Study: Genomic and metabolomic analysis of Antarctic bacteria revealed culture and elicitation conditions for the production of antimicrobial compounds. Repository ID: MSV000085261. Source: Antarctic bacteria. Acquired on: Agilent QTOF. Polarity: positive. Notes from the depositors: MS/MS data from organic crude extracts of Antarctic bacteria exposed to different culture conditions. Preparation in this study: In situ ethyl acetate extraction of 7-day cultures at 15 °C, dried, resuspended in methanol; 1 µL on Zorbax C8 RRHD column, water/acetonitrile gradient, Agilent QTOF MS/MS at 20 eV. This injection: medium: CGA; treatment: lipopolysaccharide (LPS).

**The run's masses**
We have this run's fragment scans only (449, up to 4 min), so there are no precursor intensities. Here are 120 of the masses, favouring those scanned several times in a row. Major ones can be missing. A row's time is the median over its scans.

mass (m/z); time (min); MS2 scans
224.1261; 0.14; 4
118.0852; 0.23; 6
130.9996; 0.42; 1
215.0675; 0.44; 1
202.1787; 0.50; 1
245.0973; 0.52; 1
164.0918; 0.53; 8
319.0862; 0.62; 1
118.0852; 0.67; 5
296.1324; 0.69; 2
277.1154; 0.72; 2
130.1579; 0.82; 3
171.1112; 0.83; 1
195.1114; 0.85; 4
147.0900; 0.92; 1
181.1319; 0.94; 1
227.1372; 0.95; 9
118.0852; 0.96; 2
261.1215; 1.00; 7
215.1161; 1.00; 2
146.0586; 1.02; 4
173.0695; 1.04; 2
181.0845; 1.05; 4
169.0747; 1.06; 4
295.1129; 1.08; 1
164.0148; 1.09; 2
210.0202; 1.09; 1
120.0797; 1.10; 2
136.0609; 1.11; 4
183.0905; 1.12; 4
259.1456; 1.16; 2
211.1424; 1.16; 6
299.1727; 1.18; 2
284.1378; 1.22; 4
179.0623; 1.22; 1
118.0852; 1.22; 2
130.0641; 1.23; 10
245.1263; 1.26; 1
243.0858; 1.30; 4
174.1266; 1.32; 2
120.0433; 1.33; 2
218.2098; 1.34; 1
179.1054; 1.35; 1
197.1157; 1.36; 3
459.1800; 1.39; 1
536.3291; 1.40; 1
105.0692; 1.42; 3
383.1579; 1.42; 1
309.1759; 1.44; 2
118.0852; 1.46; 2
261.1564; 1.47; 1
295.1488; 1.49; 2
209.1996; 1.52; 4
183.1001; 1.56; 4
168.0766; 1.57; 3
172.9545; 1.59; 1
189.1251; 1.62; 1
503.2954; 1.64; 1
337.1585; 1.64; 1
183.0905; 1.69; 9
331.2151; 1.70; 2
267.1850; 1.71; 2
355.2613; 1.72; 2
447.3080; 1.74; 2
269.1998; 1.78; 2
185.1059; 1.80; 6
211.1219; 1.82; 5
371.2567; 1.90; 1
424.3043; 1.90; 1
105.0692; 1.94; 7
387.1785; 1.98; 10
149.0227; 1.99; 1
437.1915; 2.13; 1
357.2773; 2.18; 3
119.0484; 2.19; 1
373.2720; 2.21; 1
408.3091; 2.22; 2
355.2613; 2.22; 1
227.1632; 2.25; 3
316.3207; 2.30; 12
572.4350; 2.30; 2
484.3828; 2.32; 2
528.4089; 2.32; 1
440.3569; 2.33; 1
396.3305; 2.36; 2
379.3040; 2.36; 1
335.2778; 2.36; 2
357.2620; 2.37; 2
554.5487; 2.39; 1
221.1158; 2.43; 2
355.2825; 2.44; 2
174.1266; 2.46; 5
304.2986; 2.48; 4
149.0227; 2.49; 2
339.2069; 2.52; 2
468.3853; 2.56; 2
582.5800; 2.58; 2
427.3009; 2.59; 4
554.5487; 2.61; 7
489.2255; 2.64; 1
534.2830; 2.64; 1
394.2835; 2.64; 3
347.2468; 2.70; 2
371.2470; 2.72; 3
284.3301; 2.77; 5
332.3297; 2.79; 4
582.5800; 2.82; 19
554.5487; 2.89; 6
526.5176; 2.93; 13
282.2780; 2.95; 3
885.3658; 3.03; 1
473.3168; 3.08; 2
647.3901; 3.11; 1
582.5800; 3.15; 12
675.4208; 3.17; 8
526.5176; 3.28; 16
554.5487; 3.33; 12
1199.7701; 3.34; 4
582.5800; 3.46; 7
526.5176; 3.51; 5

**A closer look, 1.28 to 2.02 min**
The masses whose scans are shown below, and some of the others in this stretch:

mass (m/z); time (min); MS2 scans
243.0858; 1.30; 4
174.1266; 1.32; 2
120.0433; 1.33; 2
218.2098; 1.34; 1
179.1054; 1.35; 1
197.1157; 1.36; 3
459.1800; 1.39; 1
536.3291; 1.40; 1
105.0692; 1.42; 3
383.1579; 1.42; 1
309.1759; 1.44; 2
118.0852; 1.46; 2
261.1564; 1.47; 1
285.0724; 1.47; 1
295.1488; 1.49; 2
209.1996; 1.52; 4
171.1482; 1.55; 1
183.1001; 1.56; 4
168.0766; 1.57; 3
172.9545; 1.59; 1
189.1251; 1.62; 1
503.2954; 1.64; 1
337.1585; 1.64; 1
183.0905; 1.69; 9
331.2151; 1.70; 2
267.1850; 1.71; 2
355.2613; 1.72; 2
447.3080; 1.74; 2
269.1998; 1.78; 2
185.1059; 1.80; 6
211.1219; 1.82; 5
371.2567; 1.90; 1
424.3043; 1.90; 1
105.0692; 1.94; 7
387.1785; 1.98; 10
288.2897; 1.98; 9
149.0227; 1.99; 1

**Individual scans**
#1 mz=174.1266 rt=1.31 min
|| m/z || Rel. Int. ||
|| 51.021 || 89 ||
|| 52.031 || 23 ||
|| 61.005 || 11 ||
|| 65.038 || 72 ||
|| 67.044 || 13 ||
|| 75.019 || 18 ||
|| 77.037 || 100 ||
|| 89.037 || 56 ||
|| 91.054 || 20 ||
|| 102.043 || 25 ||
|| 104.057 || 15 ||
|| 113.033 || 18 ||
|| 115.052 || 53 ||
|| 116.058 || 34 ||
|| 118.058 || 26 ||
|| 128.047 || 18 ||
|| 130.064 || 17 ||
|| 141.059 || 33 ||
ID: [M+H]+ of C12H15N; best candidate, uncertain: 2,2,4-Trimethyl-1,2-dihydroquinoline, CC1=CC(C)(C)Nc2ccccc21. Confidence 0.53.
Annotated peaks:
51.021 C4H3+
65.038 C5H5+
77.037 C6H5+
89.037 C7H5+
91.054 C7H7+
115.052 C9H7+
130.064 C9H8N+
Possible structures for C12H15N [M+H]+ (probability):
0.53 2,2,4-Trimethyl-1,2-dihydroquinoline, CC1=CC(C)(C)Nc2ccccc21
0.47 none of these

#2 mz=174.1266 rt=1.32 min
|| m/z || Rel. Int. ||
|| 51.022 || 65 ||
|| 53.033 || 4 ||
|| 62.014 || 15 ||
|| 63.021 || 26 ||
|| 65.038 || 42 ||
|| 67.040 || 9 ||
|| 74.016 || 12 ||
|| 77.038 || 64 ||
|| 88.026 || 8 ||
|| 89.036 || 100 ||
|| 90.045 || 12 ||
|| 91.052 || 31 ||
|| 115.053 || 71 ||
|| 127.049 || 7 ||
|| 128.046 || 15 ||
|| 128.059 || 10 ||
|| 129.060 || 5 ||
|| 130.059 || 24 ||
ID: Composition C12H16N+; not identified further. This scan alone may not settle the call. Confidence 0.97.
Annotated peaks:
51.022 C4H3+
65.038 C5H5+
77.038 C6H5+
115.053 C9H7+

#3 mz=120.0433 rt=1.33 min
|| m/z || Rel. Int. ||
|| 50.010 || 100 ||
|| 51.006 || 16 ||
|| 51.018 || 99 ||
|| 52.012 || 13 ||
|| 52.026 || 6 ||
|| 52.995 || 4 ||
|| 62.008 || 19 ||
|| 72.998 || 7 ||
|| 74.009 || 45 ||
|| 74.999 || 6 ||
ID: Composition C7H6NO+; not identified further. This scan alone may not settle the call. Much of the strong signal is not assigned to this ion.

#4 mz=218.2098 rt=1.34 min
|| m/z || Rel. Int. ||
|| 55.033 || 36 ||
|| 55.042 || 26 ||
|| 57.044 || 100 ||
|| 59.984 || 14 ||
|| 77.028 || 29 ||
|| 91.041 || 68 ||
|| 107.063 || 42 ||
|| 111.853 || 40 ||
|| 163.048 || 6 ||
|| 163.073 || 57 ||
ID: Ion formula probably C12H28NO2+. This scan alone may not settle the call. Much of the strong signal is not assigned to this ion.

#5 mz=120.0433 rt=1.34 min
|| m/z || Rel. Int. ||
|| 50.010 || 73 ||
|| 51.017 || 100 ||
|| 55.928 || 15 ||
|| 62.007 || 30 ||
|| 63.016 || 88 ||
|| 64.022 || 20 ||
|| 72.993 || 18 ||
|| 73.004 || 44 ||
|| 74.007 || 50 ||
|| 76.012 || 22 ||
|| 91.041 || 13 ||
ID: Composition C7H6NO+; not identified further. This scan alone may not settle the call. Much of the strong signal is not assigned to this ion.

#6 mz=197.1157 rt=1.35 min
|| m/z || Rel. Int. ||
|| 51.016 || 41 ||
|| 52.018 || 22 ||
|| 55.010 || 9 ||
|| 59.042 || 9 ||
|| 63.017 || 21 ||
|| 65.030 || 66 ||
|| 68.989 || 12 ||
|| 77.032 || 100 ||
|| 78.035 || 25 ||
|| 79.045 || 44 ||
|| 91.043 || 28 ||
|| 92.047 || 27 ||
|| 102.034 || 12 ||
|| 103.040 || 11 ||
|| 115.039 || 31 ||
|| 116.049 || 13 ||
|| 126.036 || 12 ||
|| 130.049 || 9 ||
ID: Composition C11H17O3+; not identified further. This scan alone may not settle the call. Much of the strong signal is not assigned to this ion.

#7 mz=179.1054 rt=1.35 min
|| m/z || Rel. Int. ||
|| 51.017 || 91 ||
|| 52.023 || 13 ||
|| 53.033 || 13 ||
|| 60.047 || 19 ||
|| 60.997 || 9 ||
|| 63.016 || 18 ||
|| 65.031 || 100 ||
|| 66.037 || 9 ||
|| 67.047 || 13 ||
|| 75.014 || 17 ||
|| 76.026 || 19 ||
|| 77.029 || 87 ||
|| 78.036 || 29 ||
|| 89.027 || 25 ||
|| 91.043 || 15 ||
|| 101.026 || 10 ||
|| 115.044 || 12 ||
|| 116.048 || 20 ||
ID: Composition C11H15O2+; not identified further. This scan alone may not settle the call. Much of the strong signal is not assigned to this ion.

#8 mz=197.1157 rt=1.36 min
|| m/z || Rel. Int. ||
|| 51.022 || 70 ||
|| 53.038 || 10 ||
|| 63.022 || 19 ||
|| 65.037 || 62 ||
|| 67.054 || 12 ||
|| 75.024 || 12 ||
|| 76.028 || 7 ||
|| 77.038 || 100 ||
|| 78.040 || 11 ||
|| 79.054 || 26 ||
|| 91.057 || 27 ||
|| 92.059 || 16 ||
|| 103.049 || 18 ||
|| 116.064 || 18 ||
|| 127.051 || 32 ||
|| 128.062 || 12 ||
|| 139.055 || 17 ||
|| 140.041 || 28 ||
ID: Likely formula C11H16O3 ([M+H]+, ion C11H17O3+). This scan alone may not settle the call. Confidence 0.74.
Annotated peaks:
51.022 C4H3+
53.038 C4H5+
63.022 C5H3+
65.037 C5H5+
67.054 C5H7+
77.038 C6H5+
79.054 C6H7+

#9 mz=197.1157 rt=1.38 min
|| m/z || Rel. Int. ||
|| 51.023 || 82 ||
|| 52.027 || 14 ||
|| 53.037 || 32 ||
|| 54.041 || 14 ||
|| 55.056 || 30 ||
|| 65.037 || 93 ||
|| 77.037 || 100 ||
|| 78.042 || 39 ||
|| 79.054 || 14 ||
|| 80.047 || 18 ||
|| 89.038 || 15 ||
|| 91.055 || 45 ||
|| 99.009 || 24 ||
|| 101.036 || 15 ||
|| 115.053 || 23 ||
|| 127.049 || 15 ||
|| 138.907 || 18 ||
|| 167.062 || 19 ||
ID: Likely formula C11H16O3 ([M+H]+, ion C11H17O3+). Confidence 0.82.
Annotated peaks:
51.023 C4H3+
53.037 C4H5+
65.037 C5H5+
77.037 C6H5+
79.054 C6H7+
89.038 C7H5+
91.055 C7H7+
115.053 C9H7+

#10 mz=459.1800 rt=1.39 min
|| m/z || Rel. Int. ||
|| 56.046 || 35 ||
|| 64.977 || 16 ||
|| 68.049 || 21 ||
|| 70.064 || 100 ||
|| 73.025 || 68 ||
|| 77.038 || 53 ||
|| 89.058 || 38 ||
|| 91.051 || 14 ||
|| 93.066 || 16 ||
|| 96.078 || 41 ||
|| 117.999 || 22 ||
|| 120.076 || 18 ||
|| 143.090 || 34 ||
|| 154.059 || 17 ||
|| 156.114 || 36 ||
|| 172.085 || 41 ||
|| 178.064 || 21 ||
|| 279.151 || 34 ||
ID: Low-mass fragments fit 89.058 C4H9O2+, 77.038 C6H5+, 70.064 C4H8N+.

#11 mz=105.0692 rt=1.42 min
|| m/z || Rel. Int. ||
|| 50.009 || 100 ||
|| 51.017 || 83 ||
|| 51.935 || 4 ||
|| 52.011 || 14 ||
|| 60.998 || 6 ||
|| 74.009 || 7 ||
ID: Composition C8H9+; not identified further. Much of the strong signal is not assigned to this ion.

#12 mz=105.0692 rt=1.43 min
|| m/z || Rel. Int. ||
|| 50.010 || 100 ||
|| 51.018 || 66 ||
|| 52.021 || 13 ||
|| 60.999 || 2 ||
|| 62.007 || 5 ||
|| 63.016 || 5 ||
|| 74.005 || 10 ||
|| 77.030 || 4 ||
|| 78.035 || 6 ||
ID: Composition C8H9+; not identified further. Much of the strong signal is not assigned to this ion.

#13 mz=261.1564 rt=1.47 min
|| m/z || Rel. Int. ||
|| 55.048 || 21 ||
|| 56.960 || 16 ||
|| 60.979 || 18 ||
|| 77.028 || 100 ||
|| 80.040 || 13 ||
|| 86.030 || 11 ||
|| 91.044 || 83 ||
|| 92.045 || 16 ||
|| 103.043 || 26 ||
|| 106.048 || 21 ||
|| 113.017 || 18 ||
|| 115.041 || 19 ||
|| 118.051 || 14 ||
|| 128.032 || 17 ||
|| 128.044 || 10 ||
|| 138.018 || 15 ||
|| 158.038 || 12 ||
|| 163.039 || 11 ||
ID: Ion formula probably C15H21N2O2+. This scan alone may not settle the call. Much of the strong signal is not assigned to this ion.

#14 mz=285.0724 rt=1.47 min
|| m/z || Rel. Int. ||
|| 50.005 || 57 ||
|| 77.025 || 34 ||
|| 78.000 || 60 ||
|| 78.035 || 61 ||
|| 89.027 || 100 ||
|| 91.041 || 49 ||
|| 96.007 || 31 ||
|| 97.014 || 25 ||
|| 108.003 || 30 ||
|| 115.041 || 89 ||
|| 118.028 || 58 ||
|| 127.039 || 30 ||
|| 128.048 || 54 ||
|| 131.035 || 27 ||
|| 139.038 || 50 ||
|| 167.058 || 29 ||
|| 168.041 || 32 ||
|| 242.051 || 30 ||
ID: Ion formula probably C16H13O5+. This scan alone may not settle the call. Much of the strong signal is not assigned to this ion.

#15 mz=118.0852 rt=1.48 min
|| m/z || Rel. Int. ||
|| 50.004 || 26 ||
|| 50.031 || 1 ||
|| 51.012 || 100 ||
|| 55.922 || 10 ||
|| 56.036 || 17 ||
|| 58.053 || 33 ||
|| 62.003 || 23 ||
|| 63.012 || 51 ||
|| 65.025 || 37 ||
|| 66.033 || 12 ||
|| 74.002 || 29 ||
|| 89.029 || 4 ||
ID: Ion formula probably C5H12NO2+. Much of the strong signal is not assigned to this ion.

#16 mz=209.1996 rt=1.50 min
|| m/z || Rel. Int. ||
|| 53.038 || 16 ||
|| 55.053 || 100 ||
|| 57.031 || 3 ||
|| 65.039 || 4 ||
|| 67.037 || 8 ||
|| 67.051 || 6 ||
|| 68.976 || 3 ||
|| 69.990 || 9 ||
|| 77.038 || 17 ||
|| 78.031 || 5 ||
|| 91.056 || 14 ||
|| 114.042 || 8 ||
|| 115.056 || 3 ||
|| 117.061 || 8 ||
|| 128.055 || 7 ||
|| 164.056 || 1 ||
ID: Composition C13H25N2+; not identified further. This scan alone may not settle the call. Confidence 0.97.
Annotated peaks:
53.038 C4H5+
55.053 C4H7+
77.038 C6H5+

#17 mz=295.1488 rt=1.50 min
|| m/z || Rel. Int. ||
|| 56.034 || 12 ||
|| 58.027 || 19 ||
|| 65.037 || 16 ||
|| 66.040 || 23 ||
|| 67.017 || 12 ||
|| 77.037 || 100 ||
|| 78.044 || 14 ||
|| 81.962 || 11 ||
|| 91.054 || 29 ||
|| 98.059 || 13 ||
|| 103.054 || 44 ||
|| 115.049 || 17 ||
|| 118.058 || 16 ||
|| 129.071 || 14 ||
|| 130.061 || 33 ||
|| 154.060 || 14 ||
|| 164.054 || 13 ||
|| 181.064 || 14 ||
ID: Low-mass fragments fit 103.054 C8H7+.

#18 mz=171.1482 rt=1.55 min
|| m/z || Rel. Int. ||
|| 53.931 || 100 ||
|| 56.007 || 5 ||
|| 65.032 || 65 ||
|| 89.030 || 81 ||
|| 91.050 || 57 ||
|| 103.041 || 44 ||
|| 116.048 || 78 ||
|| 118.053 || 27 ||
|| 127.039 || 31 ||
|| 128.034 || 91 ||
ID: Ion formula probably C9H19N2O+. This scan alone may not settle the call. Much of the strong signal is not assigned to this ion.

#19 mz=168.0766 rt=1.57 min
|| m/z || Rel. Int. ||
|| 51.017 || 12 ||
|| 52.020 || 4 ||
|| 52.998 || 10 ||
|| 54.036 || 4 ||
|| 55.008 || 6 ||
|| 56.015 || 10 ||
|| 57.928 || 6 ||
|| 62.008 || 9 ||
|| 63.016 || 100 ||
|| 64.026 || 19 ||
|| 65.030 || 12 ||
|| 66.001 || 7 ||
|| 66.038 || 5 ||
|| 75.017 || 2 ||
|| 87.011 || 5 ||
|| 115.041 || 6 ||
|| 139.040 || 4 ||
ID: Ion formula probably C7H10N3O2+. This scan alone may not settle the call. Much of the strong signal is not assigned to this ion.

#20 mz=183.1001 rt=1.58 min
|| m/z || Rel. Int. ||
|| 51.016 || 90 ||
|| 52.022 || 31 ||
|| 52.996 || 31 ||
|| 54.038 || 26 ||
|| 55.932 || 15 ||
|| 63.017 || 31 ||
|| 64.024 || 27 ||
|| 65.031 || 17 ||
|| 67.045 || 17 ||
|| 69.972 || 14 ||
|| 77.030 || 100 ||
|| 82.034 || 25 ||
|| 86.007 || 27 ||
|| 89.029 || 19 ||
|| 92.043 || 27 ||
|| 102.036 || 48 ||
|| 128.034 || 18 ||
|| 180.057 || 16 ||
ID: Ion formula probably C10H15O3+. This scan alone may not settle the call. Much of the strong signal is not assigned to this ion.

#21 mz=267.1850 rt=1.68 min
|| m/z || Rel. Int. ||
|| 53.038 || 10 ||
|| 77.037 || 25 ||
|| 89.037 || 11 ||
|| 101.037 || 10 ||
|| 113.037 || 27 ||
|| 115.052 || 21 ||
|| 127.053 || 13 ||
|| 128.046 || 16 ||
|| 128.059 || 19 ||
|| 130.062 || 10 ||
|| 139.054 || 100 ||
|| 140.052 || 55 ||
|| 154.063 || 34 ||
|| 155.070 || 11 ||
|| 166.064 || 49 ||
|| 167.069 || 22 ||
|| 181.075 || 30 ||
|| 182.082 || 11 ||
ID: Reads as calcium adduct ion (CaC14H29NO+). Confidence 0.55.

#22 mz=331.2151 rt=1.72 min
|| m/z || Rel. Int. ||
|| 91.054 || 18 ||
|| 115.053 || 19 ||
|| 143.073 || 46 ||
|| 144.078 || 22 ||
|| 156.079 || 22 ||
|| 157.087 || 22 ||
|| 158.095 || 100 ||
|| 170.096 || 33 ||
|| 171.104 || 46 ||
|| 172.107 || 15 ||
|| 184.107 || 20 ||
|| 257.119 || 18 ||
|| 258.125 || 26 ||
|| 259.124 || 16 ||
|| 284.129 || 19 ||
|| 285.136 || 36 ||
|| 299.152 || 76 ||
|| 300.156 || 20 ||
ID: [M]+ of C23H27N2; best candidate, uncertain: CN1C(=CC2=[N+](C)c3ccccc3C2(C)C)C(C)(C)c2ccccc21. Confidence 0.59.
Annotated peaks:
91.054 C7H7+
115.053 C9H7+
156.079 C11H10N+
158.095 C11H12N+
170.096 C12H12N+
258.125 C19H16N+
259.124 C18H15N2+
Possible structures for C23H27N2 [M]+ (probability):
0.59 CN1C(=CC2=[N+](C)c3ccccc3C2(C)C)C(C)(C)c2ccccc21
0.41 none of these

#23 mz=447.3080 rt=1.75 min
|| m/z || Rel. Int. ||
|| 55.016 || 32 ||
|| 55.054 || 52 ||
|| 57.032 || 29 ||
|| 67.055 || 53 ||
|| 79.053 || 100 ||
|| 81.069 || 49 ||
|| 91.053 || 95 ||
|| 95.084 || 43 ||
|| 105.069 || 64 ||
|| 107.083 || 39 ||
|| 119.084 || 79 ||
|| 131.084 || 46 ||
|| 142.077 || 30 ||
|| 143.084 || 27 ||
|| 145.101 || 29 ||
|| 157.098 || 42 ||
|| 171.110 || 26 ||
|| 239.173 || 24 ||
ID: Likely formula C27H42O5 ([M+H]+, ion C27H43O5+). Confidence 0.86. Class: Steroids and steroid derivatives.
Annotated peaks:
55.016 C3H3O+
55.054 C4H7+
57.032 C3H5O+
67.055 C5H7+
79.053 C6H7+
81.069 C6H9+
91.053 C7H7+
95.084 C7H11+
105.069 C8H9+
119.084 C9H11+
131.084 C10H11+
143.084 C11H11+
145.101 C11H13+

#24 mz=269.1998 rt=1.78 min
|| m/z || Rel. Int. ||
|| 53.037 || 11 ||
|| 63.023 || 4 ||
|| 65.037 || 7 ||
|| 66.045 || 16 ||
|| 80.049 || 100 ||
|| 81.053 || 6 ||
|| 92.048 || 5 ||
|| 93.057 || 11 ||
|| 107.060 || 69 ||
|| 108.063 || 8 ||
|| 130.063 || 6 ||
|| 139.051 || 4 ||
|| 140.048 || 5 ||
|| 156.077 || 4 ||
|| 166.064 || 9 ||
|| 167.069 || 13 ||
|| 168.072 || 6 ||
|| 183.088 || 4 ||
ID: Likely 6PPD, CC(C)CC(C)Nc1ccc(Nc2ccccc2)cc1 (C18H24N2, [M+H]+). Confidence 0.88. Class: Organonitrogen compounds.
Annotated peaks:
53.037 C4H5+
63.023 C5H3+
65.037 C5H5+
80.049 C5H6N+
92.048 C6H6N+
107.060 C6H7N2+
140.048 C10H6N+
Possible structures for C18H24N2 [M+H]+ (probability):
0.88 6PPD, CC(C)CC(C)Nc1ccc(Nc2ccccc2)cc1
0.04 4-N-hexan-2-yl-1-N-phenylbenzene-1,4-diamine, CCCCC(C)Nc1ccc(Nc2ccccc2)cc1
0.08 none of these

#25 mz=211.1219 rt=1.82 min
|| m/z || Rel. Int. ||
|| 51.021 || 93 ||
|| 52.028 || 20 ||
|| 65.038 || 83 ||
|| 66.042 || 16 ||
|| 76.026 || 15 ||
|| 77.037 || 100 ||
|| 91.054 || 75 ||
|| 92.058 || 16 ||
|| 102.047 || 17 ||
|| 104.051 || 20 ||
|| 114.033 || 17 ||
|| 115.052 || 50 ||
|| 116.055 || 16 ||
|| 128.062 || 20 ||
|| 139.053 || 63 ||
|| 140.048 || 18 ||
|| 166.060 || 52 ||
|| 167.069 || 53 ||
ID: Likely formula C14H14N2 ([M+H]+, ion C14H15N2+). Confidence 0.88.
Annotated peaks:
65.038 C5H5+
77.037 C6H5+
91.054 C7H7+
104.051 C7H6N+
139.053 C11H7+
140.048 C10H6N+
Possible structures for C14H14N2 [M+H]+ (probability):
0.07 N,N-diphenylaziridin-1-amine, c1ccc(N(c2ccccc2)N2CC2)cc1
0.05 2-ethenyl-1,1-diphenylhydrazine, C=CNN(c1ccccc1)c1ccccc1
0.88 none of these

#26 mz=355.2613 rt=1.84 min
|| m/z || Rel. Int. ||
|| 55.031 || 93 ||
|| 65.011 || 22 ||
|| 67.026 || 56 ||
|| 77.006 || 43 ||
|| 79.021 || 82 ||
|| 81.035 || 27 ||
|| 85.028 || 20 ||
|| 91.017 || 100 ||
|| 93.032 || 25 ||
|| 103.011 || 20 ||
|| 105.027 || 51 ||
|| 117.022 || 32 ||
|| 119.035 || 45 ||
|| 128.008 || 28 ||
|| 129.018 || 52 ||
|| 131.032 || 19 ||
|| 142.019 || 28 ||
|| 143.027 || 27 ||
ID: Ion formula probably C24H35O2+. Another ion of the same compound would help confirm this. Much of the strong signal is not assigned to this ion.

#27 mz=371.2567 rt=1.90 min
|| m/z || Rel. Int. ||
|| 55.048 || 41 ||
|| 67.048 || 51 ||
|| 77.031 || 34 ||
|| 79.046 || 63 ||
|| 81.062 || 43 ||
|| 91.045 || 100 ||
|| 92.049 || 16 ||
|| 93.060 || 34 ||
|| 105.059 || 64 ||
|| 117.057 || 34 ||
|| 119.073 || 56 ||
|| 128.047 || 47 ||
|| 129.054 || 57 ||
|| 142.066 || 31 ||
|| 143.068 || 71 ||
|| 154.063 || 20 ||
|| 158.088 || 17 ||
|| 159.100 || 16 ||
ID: Composition C24H35O3+; not identified further. This scan alone may not settle the call. Much of the strong signal is not assigned to this ion.

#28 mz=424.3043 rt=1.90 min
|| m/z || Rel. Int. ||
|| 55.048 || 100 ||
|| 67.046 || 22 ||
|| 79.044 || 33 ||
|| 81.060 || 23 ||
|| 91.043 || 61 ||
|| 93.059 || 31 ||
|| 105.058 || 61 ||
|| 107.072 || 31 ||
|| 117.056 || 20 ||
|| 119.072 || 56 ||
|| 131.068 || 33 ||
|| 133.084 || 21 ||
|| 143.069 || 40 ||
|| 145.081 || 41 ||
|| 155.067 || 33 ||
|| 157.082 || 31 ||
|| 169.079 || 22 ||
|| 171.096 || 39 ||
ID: Composition C24H42NO5+; not identified further. This scan alone may not settle the call. Much of the strong signal is not assigned to this ion.

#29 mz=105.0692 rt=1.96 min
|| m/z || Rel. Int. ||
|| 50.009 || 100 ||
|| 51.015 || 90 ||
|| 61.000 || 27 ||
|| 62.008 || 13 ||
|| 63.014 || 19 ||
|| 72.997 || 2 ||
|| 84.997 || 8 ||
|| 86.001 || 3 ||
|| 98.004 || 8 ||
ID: Composition C8H9+; not identified further. Much of the strong signal is not assigned to this ion.

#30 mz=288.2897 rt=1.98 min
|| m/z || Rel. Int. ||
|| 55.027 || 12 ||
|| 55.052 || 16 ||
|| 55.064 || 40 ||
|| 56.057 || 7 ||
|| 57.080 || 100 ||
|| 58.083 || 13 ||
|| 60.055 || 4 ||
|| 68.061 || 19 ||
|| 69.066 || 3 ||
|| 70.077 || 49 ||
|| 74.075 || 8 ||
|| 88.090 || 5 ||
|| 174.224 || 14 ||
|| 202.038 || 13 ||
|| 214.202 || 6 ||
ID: Ion formula probably C17H38NO2+. This scan alone may not settle the call. Much of the strong signal is not assigned to this ion.

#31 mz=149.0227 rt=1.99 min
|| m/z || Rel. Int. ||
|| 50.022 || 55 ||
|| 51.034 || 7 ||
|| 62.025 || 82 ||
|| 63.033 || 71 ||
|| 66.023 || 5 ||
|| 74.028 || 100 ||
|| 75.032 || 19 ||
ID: Ion formula probably C8H5O3+. Much of the strong signal is not assigned to this ion.

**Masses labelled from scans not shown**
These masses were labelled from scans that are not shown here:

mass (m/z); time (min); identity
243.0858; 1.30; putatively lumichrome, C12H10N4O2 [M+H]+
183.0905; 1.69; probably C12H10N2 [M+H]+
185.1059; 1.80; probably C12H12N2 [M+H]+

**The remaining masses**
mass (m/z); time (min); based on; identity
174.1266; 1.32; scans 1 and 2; tentatively 2,2,4-Trimethyl-1,2-dihydroquinoline, C12H15N [M+H]+, usually a lab contaminant
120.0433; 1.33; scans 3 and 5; probably C7H6NO+ (the spectrum may be mixed)
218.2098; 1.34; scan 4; tentatively C12H28NO2+ (the spectrum may be mixed)
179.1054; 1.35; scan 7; probably C11H15O2+ (the spectrum may be mixed)
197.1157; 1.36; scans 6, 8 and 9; probably C11H16O3 [M+H]+
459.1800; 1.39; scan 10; unknown
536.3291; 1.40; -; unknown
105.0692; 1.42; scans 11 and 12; probably C8H9+ (the spectrum may be mixed)
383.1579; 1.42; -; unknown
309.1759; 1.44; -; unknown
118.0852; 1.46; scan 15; tentatively C5H12NO2+ (the spectrum may be mixed)
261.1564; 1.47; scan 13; tentatively C15H21N2O2+ (the spectrum may be mixed)
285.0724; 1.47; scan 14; tentatively C16H13O5+ (the spectrum may be mixed)
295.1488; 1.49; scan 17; unknown
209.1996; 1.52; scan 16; probably C13H25N2+
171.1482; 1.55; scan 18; tentatively C9H19N2O+ (the spectrum may be mixed)
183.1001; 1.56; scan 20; tentatively C10H15O3+ (the spectrum may be mixed)
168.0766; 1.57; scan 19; tentatively C7H10N3O2+ (the spectrum may be mixed)
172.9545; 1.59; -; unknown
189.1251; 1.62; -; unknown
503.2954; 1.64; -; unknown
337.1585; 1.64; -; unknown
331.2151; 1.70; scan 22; tentatively CN1C(=CC2=[N+](C)c3ccccc3C2(C)C)C(C)(C)c2ccccc21, C23H27N2 [M]+, usually a lab contaminant
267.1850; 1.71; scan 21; probably a calcium adduct ion
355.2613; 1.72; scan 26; tentatively C24H35O2+ (the spectrum may be mixed)
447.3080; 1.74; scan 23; probably C27H42O5 [M+H]+
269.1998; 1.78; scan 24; likely 6PPD, C18H24N2 [M+H]+, usually a lab contaminant
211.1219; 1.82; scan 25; probably C14H14N2 [M+H]+
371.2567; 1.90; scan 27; probably C24H35O3+ (the spectrum may be mixed)
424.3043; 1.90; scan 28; probably C24H42NO5+ (the spectrum may be mixed)
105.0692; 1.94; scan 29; probably C8H9+ (the spectrum may be mixed)
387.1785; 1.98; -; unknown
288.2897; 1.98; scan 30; tentatively C17H38NO2+ (the spectrum may be mixed)
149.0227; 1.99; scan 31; tentatively C8H5O3+ (the spectrum may be mixed)